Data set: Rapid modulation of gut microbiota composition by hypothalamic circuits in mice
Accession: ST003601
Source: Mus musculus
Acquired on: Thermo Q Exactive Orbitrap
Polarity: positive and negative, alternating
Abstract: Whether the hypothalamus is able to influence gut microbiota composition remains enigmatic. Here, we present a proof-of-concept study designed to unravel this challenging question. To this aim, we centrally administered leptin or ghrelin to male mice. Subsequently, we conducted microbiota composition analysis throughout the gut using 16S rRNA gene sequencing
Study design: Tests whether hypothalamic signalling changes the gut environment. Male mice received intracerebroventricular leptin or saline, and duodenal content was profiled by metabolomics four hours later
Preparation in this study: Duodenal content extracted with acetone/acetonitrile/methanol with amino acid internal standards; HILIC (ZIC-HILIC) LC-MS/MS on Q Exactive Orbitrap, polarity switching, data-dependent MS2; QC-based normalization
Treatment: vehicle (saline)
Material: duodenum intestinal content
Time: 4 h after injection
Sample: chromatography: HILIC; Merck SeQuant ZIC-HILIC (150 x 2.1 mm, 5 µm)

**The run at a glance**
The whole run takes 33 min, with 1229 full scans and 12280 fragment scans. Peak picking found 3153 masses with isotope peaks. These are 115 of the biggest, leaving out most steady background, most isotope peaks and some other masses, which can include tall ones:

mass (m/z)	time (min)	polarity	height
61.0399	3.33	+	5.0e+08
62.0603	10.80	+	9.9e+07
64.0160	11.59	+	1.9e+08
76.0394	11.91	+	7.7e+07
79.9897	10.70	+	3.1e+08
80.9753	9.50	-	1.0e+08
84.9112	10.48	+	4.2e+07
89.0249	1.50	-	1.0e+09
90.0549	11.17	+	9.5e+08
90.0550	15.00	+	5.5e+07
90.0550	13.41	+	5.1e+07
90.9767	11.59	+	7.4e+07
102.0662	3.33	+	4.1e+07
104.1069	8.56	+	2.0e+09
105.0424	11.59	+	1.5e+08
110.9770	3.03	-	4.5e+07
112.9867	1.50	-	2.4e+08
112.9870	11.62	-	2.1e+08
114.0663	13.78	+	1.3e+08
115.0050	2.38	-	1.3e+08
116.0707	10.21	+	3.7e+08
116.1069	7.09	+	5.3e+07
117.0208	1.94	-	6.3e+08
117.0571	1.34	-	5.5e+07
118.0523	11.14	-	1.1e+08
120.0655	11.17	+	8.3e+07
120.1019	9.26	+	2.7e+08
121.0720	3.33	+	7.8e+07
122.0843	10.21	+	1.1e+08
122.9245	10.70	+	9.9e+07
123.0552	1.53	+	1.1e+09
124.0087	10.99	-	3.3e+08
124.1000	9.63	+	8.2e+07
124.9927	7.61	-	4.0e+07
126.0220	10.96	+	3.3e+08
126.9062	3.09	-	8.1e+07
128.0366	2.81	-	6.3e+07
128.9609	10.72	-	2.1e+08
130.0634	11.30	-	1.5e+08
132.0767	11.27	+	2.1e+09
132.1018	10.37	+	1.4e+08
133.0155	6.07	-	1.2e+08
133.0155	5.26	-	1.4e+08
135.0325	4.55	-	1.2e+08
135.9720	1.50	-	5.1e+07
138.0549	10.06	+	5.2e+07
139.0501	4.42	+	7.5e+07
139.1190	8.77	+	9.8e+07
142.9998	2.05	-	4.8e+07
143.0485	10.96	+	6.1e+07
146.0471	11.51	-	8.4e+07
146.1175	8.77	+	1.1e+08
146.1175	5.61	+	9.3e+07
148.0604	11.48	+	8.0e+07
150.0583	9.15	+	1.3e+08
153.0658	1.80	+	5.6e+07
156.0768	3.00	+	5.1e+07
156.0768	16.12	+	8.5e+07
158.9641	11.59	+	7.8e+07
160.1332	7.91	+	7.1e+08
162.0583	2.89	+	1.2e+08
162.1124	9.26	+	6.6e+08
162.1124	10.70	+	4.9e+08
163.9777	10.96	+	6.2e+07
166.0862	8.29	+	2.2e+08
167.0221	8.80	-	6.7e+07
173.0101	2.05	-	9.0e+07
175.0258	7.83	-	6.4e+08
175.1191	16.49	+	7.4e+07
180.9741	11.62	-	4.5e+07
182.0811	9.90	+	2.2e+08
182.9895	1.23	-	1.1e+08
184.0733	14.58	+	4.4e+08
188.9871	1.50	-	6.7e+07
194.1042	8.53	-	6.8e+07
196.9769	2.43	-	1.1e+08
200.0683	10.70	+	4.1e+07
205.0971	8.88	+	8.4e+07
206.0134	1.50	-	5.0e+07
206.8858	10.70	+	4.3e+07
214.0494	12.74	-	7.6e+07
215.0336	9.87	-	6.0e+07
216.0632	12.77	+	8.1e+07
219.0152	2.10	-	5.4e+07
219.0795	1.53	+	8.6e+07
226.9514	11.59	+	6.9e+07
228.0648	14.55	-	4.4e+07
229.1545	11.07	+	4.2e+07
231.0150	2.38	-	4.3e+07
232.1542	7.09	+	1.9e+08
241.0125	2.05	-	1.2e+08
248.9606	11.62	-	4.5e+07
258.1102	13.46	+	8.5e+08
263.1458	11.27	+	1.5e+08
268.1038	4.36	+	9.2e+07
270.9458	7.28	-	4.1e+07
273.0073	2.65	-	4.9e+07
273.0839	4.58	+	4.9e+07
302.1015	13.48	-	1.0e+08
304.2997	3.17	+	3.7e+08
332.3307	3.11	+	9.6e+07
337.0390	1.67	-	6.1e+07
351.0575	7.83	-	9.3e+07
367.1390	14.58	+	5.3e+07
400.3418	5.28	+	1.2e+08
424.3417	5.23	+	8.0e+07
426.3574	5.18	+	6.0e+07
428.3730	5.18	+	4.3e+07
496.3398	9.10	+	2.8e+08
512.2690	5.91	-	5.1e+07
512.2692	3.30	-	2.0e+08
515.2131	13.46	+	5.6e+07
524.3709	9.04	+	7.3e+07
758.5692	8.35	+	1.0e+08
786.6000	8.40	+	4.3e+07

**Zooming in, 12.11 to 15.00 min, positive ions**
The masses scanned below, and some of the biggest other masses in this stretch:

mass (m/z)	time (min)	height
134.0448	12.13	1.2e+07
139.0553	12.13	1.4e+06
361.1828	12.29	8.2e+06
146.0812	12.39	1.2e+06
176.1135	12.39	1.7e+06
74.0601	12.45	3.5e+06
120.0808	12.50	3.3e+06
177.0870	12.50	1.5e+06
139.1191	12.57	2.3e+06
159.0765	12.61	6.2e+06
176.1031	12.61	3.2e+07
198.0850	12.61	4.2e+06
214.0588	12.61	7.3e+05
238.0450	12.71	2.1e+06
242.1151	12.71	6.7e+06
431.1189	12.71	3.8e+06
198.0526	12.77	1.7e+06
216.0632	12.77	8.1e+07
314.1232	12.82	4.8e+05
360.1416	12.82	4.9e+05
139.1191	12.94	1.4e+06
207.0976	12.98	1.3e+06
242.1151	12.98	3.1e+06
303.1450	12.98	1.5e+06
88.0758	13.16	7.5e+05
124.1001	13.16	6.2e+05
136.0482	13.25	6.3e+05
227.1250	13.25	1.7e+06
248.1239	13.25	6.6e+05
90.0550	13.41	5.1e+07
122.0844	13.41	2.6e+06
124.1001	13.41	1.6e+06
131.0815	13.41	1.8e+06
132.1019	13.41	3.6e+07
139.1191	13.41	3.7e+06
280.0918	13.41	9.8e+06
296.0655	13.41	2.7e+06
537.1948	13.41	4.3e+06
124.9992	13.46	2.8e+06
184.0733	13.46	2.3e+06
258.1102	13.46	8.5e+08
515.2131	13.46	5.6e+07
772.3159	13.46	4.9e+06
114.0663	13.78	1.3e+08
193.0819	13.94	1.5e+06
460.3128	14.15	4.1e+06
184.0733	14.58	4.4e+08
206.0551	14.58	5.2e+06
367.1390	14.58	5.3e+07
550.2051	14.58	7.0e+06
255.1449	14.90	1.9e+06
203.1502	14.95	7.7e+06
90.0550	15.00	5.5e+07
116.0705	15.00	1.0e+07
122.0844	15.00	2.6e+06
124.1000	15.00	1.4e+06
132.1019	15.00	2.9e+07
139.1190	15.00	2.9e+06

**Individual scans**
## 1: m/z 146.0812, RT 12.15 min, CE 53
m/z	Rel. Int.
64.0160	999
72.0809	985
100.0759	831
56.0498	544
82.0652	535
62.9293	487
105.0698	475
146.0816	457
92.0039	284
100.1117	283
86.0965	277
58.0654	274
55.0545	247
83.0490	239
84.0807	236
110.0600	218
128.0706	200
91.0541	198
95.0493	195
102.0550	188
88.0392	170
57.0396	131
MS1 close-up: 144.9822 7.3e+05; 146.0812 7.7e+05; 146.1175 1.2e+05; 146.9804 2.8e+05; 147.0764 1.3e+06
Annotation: Composition C6H12NO3+; not identified further.
Annotated peaks:
- 146.0816: C6H12NO3+ precursor
- 128.0706: C6H10NO2+ (H2O lost)
- 110.0600: C6H8NO+ (2 H2O lost)
- 102.0550: C4H8NO2+ (C2H4O lost)
- 100.0759: C5H10NO+ (CH2O2 lost)
- 88.0392: C3H6NO2+ (C3H6O lost)
- 84.0807: C5H10N+ (CH2O3 lost)
- 83.0490: C5H7O+ (CH5NO2 lost)
- 82.0652: C5H8N+ (CH2O2 + H2O lost)
- 72.0809: C4H10N+ (C2H2O3 lost)
- 58.0654: C3H8N+ (C3H4O3 lost)
- 56.0498: C3H6N+ (C3H6O3 lost)
- 55.0545: C4H7+ (C2H5NO3 lost)

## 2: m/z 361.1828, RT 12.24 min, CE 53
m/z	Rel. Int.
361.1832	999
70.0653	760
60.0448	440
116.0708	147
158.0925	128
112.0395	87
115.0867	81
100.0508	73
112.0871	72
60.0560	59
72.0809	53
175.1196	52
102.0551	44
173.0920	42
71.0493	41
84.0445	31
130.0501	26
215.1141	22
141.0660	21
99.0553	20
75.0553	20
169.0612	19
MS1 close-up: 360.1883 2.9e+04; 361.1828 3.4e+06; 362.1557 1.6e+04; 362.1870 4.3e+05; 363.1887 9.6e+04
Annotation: C13H25N6O6+; most likely C13H24N6O6 as [M+H]+. No structure assigned. Likely class: Polypeptides.
Annotated peaks:
- 361.1832: C13H25N6O6+ precursor
- 175.1196: C6H15N4O2+
- 173.0920: C7H13N2O3+
- 158.0925: C6H12N3O2+
- 116.0708: C5H10NO2+
- 115.0867: C5H11N2O+
- 112.0871: C5H10N3+
- 112.0395: C5H6NO2+
- 102.0551: C4H8NO2+
- 100.0508: C3H6N3O+
- 84.0445: C4H6NO+
- 72.0809: C4H10N+
- 71.0493: C4H7O+
- 70.0653: C4H8N+
- 60.0448: C2H6NO+

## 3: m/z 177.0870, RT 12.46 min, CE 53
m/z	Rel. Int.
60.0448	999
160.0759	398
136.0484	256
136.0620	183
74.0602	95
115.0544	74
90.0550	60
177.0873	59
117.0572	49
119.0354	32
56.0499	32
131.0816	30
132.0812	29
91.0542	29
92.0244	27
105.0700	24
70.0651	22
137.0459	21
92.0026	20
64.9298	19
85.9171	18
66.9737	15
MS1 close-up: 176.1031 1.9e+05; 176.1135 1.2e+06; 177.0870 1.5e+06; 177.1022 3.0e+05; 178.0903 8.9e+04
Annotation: [M+H]+ of C6H12N2O4; a weak lead is H-ser-ala-oh, CC(NC(=O)C(N)CO)C(=O)O or something close to it. Likely class: Carboxylic acids and derivatives.
Annotated peaks:
- 177.0873: C6H13N2O4+ precursor
- 90.0550: C3H8NO2+ (C3H5NO2 lost)
- 74.0602: C3H8NO+
- 60.0448: C2H6NO+

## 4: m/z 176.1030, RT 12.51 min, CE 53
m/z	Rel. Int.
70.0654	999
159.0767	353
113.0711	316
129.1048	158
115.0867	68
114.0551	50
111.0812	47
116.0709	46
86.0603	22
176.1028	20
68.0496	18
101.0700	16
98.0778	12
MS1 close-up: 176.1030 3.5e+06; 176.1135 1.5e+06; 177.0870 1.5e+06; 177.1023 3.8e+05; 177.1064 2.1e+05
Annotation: Putatively Citrulline (C6H13N3O3, [M+H]+): OC(=O)C(N)CCCNC(N)=O. Compound class: Organic acids and derivatives > Carboxylic acids and derivatives.
Annotated peaks:
- 176.1028: C6H14N3O3+ precursor
- 159.0767: C6H11N2O3+ (NH3 lost)
- 116.0709: C5H10NO2+ (piece *CCCC(N)C(=O)O)
- 115.0867: C5H11N2O+ (CH3NO2 lost)
- 114.0551: C5H8NO2+ (CH6N2O lost)
- 113.0711: C5H9N2O+ (CH5NO2 lost)
- 86.0603: C4H8NO+ (C2H6N2O2 lost)
- 70.0654: C4H8N+
- 68.0496: C4H6N+

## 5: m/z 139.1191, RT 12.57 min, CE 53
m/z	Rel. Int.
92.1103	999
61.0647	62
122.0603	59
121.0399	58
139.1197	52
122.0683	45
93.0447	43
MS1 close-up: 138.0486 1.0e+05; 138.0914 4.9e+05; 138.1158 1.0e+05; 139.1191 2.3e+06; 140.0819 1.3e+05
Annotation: No confident match or formula.

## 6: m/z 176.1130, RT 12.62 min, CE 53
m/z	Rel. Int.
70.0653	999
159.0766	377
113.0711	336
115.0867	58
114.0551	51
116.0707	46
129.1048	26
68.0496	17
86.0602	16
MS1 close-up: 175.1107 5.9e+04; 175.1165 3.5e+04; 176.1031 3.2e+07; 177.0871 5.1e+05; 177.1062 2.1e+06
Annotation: Unknown. The spectrum may be mixed.

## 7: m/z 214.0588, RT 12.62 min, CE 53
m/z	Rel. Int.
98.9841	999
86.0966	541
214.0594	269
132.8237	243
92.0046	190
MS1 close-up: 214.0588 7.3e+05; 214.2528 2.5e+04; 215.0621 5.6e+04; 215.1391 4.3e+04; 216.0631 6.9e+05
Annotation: Comes out with scan 4, and together they fit one molecule, C6H13N3O3, as [M+H]+ there and [M+K]+ here. [M+K]+ of C6H13N3O3; a weak lead is Citrulline, NC(=O)NCCCC(N)C(=O)O or something close to it. Likely class: Carboxylic acids and derivatives. This ion alone may not settle the call.
Annotated peaks:
- 214.0594: C6H13KN3O3+ precursor
- 98.9841: C2H4KO2+
- 86.0966: C5H12N+

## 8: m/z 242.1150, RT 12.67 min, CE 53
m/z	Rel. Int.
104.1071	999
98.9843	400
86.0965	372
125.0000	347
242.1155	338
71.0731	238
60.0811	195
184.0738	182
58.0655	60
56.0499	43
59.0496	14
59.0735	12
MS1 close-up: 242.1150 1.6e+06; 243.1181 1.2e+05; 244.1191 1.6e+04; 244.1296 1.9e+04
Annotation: C8H21NO5P+; most likely C8H21NO5P as [M]+. No structure assigned.
Annotated peaks:
- 242.1155: C8H21NO5P+ precursor
- 184.0738: C5H15NO4P+ (C3H6O lost)
- 125.0000: C2H6O4P+
- 104.1071: C5H14NO+
- 98.9843: H4O4P+
- 86.0965: C5H12N+
- 60.0811: C3H10N+
- 58.0655: C3H8N+
- 56.0499: C3H6N+

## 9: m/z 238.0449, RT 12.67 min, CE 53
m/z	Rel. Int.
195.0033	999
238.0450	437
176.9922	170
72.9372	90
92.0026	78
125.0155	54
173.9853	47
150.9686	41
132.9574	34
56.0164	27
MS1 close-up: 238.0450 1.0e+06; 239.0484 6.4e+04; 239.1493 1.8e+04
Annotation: [M+Na]+ of C5H14NO6P, probably glycerol-3-phosphoethanolamine, NCCOP(=O)(O)OCC(O)CO. Likely class: Glycerophospholipids.
Candidates for C5H14NO6P [M+Na]+, with the chance of each:
- glycerol-3-phosphoethanolamine, NCCOP(=O)(O)OCC(O)CO (0.79)
- something else (0.21)
Annotated peaks:
- 238.0450: C5H14NNaO6P+ precursor
- 195.0033: C3H9NaO6P+ (C2H5N lost)
- 176.9922: C3H7NaO5P+ (C2H7NO lost)

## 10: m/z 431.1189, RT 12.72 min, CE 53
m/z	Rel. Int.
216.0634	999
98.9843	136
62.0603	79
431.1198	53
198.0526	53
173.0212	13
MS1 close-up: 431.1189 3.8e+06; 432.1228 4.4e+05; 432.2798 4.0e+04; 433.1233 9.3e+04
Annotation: Elutes with scan 9, and together they fit one molecule, C5H14NO6P, as [M+Na]+ there and [2M+H]+ here. That would make the ion C10H29N2O12P2+.
Annotated peaks:
- 431.1198: C10H29N2O12P2+ precursor
- 216.0634: C5H15NO6P+
- 198.0526: C5H13NO5P+
- 98.9843: H4O4P+
- 62.0603: C2H8NO+

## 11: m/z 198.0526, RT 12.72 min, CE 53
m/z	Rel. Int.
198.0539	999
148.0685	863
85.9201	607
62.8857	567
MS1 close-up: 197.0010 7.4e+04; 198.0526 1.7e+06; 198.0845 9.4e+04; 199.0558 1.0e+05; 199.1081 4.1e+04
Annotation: Tentative composition C5H13NO5P+. This ion alone may not settle the call. Much of the strong signal is not assigned to this ion.

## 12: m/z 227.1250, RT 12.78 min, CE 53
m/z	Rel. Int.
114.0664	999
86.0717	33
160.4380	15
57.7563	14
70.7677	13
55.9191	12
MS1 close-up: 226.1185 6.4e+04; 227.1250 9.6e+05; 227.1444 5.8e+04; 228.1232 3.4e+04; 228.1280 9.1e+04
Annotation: Composition C8H15N6O2+; not identified further. This scan alone may not settle the call.
Annotated peaks:
- 114.0664: C4H8N3O+

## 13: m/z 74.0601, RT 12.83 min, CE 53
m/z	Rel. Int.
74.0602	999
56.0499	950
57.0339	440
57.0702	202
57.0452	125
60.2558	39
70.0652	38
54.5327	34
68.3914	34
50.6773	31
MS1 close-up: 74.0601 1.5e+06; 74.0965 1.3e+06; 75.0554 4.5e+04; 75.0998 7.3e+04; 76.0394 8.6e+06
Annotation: [M+H]+ of C3H7NO; best candidate, uncertain: Aminoacetone, CC(=O)CN.
Candidates for C3H7NO [M+H]+, with the chance of each:
- Aminoacetone, CC(=O)CN (0.51)
- something else (0.49)
Annotated peaks:
- 74.0602: C3H8NO+ precursor
- 57.0339: C3H5O+ (NH3 lost)
- 56.0499: C3H6N+ (H2O lost)

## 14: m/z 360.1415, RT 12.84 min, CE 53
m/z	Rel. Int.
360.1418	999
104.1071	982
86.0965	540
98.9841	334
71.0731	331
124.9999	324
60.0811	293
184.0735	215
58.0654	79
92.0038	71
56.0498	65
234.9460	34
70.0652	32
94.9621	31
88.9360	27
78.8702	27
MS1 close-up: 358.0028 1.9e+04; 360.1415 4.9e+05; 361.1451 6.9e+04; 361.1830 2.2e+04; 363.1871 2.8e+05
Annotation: Ranked ion formulas (unconfirmed): C12H27NO9P+ 0.69; C17H23NNaO6+ 0.28. The first would be C12H26NO9P as [M+H]+. Under C12H27NO9P+: fragments: 184.0735 C5H15NO4P+, 124.9999 C2H6O4P+, 104.1071 C5H14NO+, 98.9841 H4O4P+, 86.0965 C5H12N+, 60.0811 C3H10N+, 58.0654 C3H8N+, 56.0498 C3H6N+.

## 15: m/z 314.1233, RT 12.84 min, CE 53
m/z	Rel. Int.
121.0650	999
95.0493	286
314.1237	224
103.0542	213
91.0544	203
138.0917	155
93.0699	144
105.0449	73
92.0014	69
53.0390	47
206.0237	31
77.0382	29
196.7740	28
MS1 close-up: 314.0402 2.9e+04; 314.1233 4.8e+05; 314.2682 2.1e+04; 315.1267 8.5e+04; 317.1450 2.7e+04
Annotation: Composition C14H20NO7+; not identified further.
Annotated peaks:
- 314.1237: C14H20NO7+ precursor
- 138.0917: C8H12NO+
- 121.0650: C8H9O+
- 103.0542: C8H7+
- 95.0493: C6H7O+
- 93.0699: C7H9+
- 91.0544: C7H7+
- 53.0390: C4H5+

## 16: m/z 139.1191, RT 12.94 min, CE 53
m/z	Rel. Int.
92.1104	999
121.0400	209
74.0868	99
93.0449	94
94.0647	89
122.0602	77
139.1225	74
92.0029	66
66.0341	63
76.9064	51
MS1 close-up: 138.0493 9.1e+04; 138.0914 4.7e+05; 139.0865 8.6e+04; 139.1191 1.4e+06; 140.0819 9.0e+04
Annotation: Unknown.

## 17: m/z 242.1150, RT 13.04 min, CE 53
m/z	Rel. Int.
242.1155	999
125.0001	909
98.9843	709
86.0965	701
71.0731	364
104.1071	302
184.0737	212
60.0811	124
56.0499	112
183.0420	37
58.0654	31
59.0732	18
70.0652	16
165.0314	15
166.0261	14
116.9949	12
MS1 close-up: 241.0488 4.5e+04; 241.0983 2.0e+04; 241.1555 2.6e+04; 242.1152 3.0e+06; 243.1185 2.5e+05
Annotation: C8H21NO5P+; most likely C8H21NO5P as [M]+. No structure assigned.
Annotated peaks:
- 242.1155: C8H21NO5P+ precursor
- 184.0737: C5H15NO4P+ (C3H6O lost)
- 183.0420: C5H12O5P+ (C3H9N lost)
- 125.0001: C2H6O4P+
- 104.1071: C5H14NO+
- 98.9843: H4O4P+
- 86.0965: C5H12N+
- 60.0811: C3H10N+
- 56.0499: C3H6N+

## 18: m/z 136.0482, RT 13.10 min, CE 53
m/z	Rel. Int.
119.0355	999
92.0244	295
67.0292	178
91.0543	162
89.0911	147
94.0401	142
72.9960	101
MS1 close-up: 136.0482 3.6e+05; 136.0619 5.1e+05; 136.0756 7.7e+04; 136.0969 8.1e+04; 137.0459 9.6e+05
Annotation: Fragments with one fitting formula: 94.0401 C4H4N3+, 92.0244 C4H2N3+, 67.0292 C3H3N2+. The spectrum may be mixed.

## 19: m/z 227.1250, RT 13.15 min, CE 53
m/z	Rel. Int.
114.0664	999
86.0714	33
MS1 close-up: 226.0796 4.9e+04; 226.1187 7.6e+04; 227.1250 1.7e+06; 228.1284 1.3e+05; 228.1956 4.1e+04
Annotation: Composition C8H15N6O2+; not identified further.
Annotated peaks:
- 114.0664: C4H8N3O+

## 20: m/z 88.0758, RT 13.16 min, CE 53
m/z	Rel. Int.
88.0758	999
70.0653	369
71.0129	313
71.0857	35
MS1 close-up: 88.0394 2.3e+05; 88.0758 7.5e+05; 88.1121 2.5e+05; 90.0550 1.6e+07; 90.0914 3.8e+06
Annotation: C4H10NO+; most likely C4H9NO as [M+H]+. No structure assigned.
Candidates for C4H9NO [M+H]+, with the chance of each:
- 2-(1-Aziridinyl)ethanol, OCCN1CC1 (0.32)
- pyrrolidin-3-ol, OC1CCNC1 (0.06)
- 3-aminobutan-2-one, CC(=O)C(C)N (0.05)
- something else (0.57)
Annotated peaks:
- 88.0758: C4H10NO+ precursor
- 70.0653: C4H8N+ (H2O lost)

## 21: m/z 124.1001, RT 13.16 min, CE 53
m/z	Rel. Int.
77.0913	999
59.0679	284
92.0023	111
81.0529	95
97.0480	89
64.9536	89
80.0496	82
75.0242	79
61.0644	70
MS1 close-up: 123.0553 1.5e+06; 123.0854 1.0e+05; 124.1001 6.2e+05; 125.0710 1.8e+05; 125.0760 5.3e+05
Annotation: Fragments with one fitting formula: 80.0496 C5H6N+.

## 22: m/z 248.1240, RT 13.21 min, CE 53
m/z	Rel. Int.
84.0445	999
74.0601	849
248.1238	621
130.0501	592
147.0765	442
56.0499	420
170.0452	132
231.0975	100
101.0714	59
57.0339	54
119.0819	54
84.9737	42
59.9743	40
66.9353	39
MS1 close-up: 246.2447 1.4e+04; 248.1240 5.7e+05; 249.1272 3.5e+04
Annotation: [M+H]+ of C9H17N3O5; a weak lead is H-thr-gln-oh, CC(O)C(N)C(=O)NC(CCC(N)=O)C(=O)O or something close to it. Likely class: Carboxylic acids and derivatives.
Annotated peaks:
- 248.1238: C9H18N3O5+ precursor
- 231.0975: C9H15N2O5+ (NH3 lost)
- 170.0452: C7H8NO4+
- 147.0765: C5H11N2O3+
- 130.0501: C5H8NO3+
- 119.0819: C4H11N2O2+
- 101.0714: C4H9N2O+
- 84.0445: C4H6NO+
- 74.0601: C3H8NO+
- 57.0339: C3H5O+
- 56.0499: C3H6N+

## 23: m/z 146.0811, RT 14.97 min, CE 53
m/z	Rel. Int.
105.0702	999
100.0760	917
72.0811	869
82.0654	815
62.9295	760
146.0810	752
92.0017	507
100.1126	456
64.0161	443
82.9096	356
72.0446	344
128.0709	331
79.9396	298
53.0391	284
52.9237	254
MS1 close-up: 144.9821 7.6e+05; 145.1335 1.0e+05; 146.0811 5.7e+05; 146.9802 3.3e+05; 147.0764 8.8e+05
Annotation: C6H12NO3+; most likely C6H11NO3 as [M+H]+. No structure assigned. Likely class: Carboxylic acids and derivatives.
Candidates for C6H11NO3 [M+H]+, with the chance of each:
- O=C(O)C1CCC(O)CN1 (0.07)
- 3-amino-4-methyl-2-oxopentanoic acid, CC(C)C(N)C(=O)C(=O)O (0.05)
- 2-formamido-3-methylbutanoic acid, CC(C)C(NC=O)C(=O)O (0.05)
- something else (0.83)
Annotated peaks:
- 146.0810: C6H12NO3+ precursor
- 128.0709: C6H10NO2+ (H2O lost)
- 100.0760: C5H10NO+ (CH2O2 lost)
- 82.0654: C5H8N+ (CH2O2 + H2O lost)
- 72.0811: C4H10N+ (C2H2O3 lost)
- 72.0446: C3H6NO+ (C3H6O2 lost)
- 53.0391: C4H5+ (C2H7NO3 lost)

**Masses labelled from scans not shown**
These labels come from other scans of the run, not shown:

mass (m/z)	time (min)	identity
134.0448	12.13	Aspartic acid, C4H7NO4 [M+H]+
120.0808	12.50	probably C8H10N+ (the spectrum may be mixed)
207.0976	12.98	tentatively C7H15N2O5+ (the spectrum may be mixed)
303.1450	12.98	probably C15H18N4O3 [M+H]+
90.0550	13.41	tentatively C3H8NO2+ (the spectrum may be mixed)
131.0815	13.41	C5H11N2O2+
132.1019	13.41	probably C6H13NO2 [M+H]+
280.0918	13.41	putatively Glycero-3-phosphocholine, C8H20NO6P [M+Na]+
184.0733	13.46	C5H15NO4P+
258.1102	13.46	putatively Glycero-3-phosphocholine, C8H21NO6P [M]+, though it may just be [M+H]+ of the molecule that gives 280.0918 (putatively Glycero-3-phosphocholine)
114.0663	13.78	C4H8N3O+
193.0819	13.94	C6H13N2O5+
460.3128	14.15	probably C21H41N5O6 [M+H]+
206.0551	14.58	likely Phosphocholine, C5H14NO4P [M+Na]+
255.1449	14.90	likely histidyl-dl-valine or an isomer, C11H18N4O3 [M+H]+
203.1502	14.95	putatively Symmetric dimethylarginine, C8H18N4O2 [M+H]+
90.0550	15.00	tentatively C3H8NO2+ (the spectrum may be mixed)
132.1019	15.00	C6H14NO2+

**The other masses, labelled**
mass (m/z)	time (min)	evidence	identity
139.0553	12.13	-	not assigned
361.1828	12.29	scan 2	probably C13H24N6O6 [M+H]+
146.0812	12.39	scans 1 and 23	probably C6H11NO3 [M+H]+
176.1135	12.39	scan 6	not assigned
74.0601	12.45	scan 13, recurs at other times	tentatively Aminoacetone, C3H7NO [M+H]+ (perhaps background, or a peak's tail)
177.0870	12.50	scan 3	tentatively H-ser-ala-oh or an isomer, C6H12N2O4 [M+H]+
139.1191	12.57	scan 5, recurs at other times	not assigned (perhaps background, or a peak's tail)
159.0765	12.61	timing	probably [M+H-NH3]+ of the molecule that gives 176.1031 (putatively Citrulline)
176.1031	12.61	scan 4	putatively Citrulline, C6H13N3O3 [M+H]+
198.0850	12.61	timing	probably [M+Na]+ of the molecule that gives 176.1031 (putatively Citrulline)
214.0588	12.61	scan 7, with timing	probably [M+K]+ of the molecule that gives 176.1031 (putatively Citrulline)
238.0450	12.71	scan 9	likely glycerol-3-phosphoethanolamine, C5H14NO6P [M+Na]+
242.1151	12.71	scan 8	probably C8H21NO5P [M]+
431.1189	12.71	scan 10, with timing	probably [2M+H]+ of the molecule that gives 238.0450 (likely glycerol-3-phosphoethanolamine)
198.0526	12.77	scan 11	tentatively C5H13NO5P+ (the spectrum may be mixed)
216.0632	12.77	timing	probably [M+H]+ of the molecule that gives 238.0450 (likely glycerol-3-phosphoethanolamine)
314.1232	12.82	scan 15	C14H20NO7+
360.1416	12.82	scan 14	not assigned
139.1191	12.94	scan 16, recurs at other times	not assigned (perhaps background, or a peak's tail)
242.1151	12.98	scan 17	probably C8H21NO5P [M]+
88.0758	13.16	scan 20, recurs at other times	probably C4H9NO [M+H]+ (perhaps background, or a peak's tail)
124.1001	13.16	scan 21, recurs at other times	not assigned (perhaps background, or a peak's tail)
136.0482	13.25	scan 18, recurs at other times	not assigned (perhaps background, or a peak's tail)
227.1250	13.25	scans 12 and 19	probably C8H15N6O2+
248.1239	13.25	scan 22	tentatively H-thr-gln-oh or an isomer, C9H17N3O5 [M+H]+
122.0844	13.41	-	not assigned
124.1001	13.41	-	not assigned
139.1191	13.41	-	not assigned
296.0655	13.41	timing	probably [M+K]+ of the molecule that gives 280.0918 (putatively Glycero-3-phosphocholine)
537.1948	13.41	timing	probably [2M+Na]+ of the molecule that gives 280.0918 (putatively Glycero-3-phosphocholine)
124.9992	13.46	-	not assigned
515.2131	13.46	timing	probably [2M+H]+ of the molecule that gives 280.0918 (putatively Glycero-3-phosphocholine)
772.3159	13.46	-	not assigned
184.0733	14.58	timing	probably [M+H]+ of the molecule that gives 206.0551 (likely Phosphocholine)
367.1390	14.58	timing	probably [2M+H]+ of the molecule that gives 206.0551 (likely Phosphocholine)
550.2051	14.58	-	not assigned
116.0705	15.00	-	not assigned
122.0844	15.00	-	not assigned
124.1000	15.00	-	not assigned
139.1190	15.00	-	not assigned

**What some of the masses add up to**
- At 12.61 min, 4 masses probably come from one molecule, putatively Citrulline (C6H13N3O3): 176.1031 [M+H]+, 198.0850 [M+Na]+, 214.0588 [M+K]+ and 159.0765 [M+H-NH3]+.
- At 12.71 min, 3 masses probably come from one molecule, likely glycerol-3-phosphoethanolamine (C5H14NO6P): 238.0450 [M+Na]+, 216.0632 [M+H]+ and 431.1189 [2M+H]+.
- At 13.41 min, 4 masses probably come from one molecule, putatively Glycero-3-phosphocholine (C8H20NO6P): 280.0918 [M+Na]+, 296.0655 [M+K]+, 515.2131 [2M+H]+ and 537.1948 [2M+Na]+.
- At 14.58 min, 3 masses probably come from one molecule, likely Phosphocholine (C5H14NO4P): 206.0551 [M+Na]+, 184.0733 [M+H]+ and 367.1390 [2M+H]+.